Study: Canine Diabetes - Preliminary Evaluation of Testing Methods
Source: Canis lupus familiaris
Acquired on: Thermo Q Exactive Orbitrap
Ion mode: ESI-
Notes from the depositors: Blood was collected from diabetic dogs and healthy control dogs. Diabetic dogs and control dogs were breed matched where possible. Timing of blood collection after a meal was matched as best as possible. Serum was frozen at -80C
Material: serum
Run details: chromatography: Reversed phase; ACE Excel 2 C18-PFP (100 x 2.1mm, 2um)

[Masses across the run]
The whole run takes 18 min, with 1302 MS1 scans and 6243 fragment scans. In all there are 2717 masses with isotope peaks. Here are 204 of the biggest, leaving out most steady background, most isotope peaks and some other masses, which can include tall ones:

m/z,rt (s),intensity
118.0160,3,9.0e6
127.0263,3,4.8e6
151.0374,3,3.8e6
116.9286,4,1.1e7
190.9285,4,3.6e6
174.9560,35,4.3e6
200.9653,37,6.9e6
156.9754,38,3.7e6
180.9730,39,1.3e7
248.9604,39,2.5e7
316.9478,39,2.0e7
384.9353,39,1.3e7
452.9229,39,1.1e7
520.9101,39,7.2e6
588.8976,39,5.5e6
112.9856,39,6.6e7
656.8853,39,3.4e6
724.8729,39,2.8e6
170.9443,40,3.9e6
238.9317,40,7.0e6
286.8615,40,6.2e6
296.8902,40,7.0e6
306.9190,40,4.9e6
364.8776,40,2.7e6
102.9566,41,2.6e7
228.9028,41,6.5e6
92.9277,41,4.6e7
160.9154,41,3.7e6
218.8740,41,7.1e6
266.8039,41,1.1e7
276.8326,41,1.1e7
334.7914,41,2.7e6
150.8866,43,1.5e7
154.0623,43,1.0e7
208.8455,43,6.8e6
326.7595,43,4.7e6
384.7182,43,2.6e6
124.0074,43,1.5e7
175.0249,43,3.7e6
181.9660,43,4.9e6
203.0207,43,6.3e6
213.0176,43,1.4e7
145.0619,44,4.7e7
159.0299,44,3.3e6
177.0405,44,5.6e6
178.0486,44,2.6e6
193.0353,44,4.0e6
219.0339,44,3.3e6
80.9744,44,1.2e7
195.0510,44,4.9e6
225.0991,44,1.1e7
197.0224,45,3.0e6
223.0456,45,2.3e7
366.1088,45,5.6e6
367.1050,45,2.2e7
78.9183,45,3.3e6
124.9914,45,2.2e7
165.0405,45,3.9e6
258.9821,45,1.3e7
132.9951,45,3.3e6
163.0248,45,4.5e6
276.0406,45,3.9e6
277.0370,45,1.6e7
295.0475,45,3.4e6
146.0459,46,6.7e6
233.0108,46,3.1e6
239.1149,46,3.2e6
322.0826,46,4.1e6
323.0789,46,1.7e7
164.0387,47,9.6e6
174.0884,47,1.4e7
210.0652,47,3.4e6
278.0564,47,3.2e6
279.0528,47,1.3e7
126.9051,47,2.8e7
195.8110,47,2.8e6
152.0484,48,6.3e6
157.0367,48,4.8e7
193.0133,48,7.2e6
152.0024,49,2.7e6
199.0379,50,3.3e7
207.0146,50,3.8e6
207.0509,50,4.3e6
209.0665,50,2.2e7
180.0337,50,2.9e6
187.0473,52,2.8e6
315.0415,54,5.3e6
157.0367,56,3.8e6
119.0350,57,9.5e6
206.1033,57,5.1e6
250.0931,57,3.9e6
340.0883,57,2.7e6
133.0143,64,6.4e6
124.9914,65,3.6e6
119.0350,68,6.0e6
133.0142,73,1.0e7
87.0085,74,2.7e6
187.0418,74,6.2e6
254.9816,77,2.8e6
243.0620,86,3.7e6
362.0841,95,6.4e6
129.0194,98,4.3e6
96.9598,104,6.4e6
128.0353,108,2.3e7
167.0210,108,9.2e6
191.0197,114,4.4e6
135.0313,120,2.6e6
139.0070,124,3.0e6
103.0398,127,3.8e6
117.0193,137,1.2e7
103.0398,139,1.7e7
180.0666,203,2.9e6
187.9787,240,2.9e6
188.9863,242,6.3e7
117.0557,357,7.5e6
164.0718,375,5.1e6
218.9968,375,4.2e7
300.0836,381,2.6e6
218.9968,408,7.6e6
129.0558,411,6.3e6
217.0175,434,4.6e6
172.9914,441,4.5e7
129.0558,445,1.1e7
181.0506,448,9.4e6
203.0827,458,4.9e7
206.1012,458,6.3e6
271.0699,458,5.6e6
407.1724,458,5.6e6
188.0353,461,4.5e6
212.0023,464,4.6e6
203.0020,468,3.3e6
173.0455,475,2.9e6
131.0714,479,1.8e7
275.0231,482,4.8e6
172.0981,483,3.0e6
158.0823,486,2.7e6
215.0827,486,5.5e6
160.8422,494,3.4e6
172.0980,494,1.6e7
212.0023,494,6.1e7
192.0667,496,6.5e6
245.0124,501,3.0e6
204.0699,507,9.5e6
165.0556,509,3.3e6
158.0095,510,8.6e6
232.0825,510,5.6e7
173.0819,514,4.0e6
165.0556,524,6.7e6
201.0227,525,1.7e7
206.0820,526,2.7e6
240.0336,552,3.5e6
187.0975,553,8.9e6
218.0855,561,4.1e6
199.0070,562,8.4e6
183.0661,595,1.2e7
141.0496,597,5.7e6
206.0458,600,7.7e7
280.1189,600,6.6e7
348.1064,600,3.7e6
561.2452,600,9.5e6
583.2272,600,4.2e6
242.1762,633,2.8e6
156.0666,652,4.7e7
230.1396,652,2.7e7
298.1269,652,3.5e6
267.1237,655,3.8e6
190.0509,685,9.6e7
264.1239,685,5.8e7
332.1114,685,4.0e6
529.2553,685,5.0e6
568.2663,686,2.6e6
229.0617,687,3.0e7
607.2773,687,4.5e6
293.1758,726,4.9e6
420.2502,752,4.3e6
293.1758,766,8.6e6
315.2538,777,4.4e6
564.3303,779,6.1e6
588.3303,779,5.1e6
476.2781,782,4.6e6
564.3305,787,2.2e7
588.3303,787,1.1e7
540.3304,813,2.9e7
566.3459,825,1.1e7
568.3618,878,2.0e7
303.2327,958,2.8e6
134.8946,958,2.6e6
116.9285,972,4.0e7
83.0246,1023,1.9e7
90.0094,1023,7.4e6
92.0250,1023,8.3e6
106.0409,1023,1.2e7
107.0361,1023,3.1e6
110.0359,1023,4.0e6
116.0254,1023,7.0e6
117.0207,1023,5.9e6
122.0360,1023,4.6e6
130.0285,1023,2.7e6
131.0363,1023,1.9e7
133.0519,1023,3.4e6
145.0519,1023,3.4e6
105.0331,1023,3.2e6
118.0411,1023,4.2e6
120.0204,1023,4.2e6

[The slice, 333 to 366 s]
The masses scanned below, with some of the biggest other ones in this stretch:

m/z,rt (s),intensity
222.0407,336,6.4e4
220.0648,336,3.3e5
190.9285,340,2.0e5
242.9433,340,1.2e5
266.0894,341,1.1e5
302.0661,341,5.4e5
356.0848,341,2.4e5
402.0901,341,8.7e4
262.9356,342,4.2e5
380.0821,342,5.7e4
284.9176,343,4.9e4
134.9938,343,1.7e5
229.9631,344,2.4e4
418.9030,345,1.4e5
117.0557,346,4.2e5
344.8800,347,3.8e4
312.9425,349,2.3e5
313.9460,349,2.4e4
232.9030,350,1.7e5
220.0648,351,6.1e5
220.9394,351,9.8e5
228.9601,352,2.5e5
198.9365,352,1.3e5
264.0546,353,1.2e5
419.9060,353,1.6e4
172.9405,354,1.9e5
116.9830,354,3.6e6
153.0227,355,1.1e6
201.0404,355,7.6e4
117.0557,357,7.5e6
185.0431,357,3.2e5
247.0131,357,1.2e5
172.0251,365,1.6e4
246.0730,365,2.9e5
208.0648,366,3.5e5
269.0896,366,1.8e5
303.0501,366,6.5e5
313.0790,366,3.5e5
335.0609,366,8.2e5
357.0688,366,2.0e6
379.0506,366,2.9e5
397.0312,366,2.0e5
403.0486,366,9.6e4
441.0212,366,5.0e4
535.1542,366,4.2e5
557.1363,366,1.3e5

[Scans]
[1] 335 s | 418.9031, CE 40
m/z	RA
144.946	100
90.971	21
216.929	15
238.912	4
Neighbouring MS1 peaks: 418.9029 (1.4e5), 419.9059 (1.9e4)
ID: Likely inorganic or metal-containing ion. (p = 0.80)

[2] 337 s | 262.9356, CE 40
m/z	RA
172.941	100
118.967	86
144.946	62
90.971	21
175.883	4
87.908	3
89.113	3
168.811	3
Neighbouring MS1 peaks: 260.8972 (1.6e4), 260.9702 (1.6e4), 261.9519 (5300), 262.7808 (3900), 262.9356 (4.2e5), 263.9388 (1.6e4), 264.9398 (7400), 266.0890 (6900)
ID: Likely inorganic or metal-containing ion. (p = 0.80)

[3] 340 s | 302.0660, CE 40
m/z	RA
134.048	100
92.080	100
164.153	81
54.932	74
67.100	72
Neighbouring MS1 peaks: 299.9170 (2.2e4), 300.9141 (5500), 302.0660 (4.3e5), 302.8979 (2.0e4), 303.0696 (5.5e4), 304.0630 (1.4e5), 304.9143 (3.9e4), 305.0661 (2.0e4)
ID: Tentatively Adenosine, Nc1ncnc2c1ncn2C1OC(CO)C(O)C1O (C10H13N5O4, [M+Cl]-). Some main peaks are unassigned, so the spectrum may be mixed.

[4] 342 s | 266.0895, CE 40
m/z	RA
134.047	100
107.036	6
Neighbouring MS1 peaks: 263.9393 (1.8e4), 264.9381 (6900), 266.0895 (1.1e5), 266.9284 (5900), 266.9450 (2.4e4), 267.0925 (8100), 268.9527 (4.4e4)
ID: Comes out with scan 3, and together they fit one molecule, C10H13N5O4, as [M+Cl]- there and [M-H]- here. [M-H]- of C10H13N5O4, probably Adenosine, Nc1ncnc2c1ncn2C1OC(CO)C(O)C1O. (p = 0.78).
Possible structures for C10H13N5O4 [M-H]- (probability): 0.78 Adenosine, Nc1ncnc2c1ncn2C1OC(CO)C(O)C1O; 0.22 something else
Fragment ions: m/z 107.036 C4H3N4-; m/z 134.047 C5H4N5- deprotonated adenine

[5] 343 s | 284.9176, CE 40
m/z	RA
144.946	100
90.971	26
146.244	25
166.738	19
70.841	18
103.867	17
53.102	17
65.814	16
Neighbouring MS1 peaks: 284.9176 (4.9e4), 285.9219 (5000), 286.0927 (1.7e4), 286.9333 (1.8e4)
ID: Likely inorganic or metal-containing ion. This scan alone may not settle the call. (p = 0.78)

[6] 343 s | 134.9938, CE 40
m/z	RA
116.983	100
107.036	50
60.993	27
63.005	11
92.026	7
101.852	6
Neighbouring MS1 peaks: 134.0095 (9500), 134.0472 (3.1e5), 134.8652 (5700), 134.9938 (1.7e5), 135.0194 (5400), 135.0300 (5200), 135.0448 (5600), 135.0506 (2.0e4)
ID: Best ion formula, uncertain: C3H3O6-. Another ion of the same compound would help confirm this. (p = 0.88).
Fragment ions: m/z 60.993 CHO3- (C2H2O3 lost); m/z 116.983 C3HO5- (H2O lost)

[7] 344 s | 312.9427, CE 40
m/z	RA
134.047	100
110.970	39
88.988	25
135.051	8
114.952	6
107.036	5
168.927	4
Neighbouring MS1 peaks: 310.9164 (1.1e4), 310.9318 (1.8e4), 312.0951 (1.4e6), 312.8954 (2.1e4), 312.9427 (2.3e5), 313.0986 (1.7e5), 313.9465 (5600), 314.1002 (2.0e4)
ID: Likely inorganic or metal-containing ion. (p = 0.80)

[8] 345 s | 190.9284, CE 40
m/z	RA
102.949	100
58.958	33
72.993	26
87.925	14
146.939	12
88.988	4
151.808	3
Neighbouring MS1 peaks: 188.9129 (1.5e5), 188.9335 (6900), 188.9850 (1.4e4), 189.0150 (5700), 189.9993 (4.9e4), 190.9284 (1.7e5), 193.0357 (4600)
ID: Likely inorganic or metal-containing ion. (p = 0.80)

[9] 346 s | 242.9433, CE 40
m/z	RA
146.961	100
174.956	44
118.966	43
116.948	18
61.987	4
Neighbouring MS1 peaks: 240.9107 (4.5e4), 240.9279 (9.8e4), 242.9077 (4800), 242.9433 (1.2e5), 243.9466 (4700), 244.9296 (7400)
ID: Likely inorganic or metal-containing ion. (p = 0.80)

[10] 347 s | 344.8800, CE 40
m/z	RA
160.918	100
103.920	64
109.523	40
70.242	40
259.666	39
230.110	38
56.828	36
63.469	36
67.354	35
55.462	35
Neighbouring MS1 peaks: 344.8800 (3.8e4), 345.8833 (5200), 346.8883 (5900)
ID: Likely inorganic or metal-containing ion. This scan alone may not settle the call. (p = 0.78)

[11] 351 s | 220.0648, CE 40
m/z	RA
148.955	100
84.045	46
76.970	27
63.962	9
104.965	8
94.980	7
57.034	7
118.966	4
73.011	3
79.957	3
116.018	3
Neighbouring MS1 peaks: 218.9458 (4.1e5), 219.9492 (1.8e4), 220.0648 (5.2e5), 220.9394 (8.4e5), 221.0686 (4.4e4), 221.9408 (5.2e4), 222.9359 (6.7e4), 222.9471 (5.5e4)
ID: Ion C8H14NO4S-, likely [M-H]- of C8H15NO4S; structure open. Some main peaks are unassigned, so the spectrum may be mixed.

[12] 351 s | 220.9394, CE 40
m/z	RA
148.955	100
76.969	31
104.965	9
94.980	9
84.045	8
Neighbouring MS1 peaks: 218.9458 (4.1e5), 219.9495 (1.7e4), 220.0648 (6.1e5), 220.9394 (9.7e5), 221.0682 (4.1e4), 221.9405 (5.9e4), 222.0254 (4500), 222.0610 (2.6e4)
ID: Likely inorganic or metal-containing ion. (p = 0.80)

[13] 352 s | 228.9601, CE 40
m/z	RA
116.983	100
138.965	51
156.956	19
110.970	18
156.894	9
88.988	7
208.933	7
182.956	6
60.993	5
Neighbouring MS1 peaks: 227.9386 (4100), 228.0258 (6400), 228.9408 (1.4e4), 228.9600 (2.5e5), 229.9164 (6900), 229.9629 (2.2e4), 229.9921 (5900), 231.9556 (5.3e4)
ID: Likely inorganic or metal-containing ion. (p = 0.80)

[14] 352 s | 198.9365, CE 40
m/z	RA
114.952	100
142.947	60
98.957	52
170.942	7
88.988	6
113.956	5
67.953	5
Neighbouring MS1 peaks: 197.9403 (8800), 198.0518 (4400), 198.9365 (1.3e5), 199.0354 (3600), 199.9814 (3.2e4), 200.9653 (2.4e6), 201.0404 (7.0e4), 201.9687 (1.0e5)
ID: Likely inorganic or metal-containing ion. (p = 0.80)

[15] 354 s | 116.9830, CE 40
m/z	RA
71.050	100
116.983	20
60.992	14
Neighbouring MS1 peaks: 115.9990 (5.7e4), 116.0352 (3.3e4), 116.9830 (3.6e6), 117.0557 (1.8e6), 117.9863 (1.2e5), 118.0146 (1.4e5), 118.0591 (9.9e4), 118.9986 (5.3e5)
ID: Ion formula C3HO5-; adduct and structure open.

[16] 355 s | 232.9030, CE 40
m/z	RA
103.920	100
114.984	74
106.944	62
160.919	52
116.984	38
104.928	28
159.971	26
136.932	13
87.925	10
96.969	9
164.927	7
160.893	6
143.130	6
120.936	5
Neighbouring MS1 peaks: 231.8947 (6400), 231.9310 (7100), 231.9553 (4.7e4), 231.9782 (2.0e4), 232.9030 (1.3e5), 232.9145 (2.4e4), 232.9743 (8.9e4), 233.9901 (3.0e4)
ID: Likely inorganic or metal-containing ion. (p = 0.80)

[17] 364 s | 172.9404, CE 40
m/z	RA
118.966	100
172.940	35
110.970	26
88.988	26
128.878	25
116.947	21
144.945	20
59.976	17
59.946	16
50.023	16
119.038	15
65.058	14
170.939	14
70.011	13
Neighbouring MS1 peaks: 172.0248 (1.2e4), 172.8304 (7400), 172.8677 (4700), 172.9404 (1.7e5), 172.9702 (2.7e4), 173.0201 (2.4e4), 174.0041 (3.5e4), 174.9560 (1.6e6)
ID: Likely inorganic or metal-containing ion. (p = 0.80)

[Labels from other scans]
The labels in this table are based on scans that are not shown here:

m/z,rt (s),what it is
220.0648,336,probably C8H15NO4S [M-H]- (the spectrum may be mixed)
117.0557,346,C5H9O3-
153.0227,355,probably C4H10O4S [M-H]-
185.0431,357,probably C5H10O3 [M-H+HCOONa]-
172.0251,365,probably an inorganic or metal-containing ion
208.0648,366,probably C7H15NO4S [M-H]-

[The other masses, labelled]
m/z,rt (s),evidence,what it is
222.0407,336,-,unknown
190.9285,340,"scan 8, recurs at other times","probably an inorganic or metal-containing ion (perhaps background, or a peak's tail)"
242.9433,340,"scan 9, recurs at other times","probably an inorganic or metal-containing ion (perhaps background, or a peak's tail)"
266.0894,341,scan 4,"likely Adenosine, C10H13N5O4 [M-H]-"
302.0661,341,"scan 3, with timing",probably [M+Cl]- of the molecule that gives 266.0894 (likely Adenosine)
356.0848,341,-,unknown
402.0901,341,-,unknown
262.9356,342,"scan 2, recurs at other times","probably an inorganic or metal-containing ion (perhaps background, or a peak's tail)"
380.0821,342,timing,probably [M+CF3COO]- of the molecule that gives 266.0894 (likely Adenosine)
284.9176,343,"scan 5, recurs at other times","probably an inorganic or metal-containing ion (perhaps background, or a peak's tail)"
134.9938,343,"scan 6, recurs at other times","tentatively C3H3O6- (perhaps background, or a peak's tail)"
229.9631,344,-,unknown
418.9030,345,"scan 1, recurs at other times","probably an inorganic or metal-containing ion (perhaps background, or a peak's tail)"
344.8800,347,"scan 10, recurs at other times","probably an inorganic or metal-containing ion (perhaps background, or a peak's tail)"
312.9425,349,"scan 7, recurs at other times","probably an inorganic or metal-containing ion (perhaps background, or a peak's tail)"
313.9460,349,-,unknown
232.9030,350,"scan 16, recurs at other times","probably an inorganic or metal-containing ion (perhaps background, or a peak's tail)"
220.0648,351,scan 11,probably C8H15NO4S [M-H]- (the spectrum may be mixed)
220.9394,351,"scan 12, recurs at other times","probably an inorganic or metal-containing ion (perhaps background, or a peak's tail)"
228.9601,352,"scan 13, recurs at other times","probably an inorganic or metal-containing ion (perhaps background, or a peak's tail)"
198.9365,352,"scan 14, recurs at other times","probably an inorganic or metal-containing ion (perhaps background, or a peak's tail)"
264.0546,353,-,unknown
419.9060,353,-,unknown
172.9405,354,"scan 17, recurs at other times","probably an inorganic or metal-containing ion (perhaps background, or a peak's tail)"
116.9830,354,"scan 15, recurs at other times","probably C3HO5- (perhaps background, or a peak's tail)"
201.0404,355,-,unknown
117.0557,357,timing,probably [M-H]- of the molecule that gives 185.0431 (C5H10O3)
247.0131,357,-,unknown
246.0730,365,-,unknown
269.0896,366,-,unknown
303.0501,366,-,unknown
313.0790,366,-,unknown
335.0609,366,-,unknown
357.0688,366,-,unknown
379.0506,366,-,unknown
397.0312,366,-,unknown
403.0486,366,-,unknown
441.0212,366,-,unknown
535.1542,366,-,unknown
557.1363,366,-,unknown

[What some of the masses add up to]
- At 341 s, 3 masses probably come from one molecule, likely Adenosine (C10H13N5O4): 266.0894 [M-H]-, 302.0661 [M+Cl]- and 380.0821 [M+CF3COO]-.
- At 357 s, 2 masses probably come from one molecule, C5H10O3: 185.0431 [M-H+HCOONa]- and 117.0557 [M-H]-.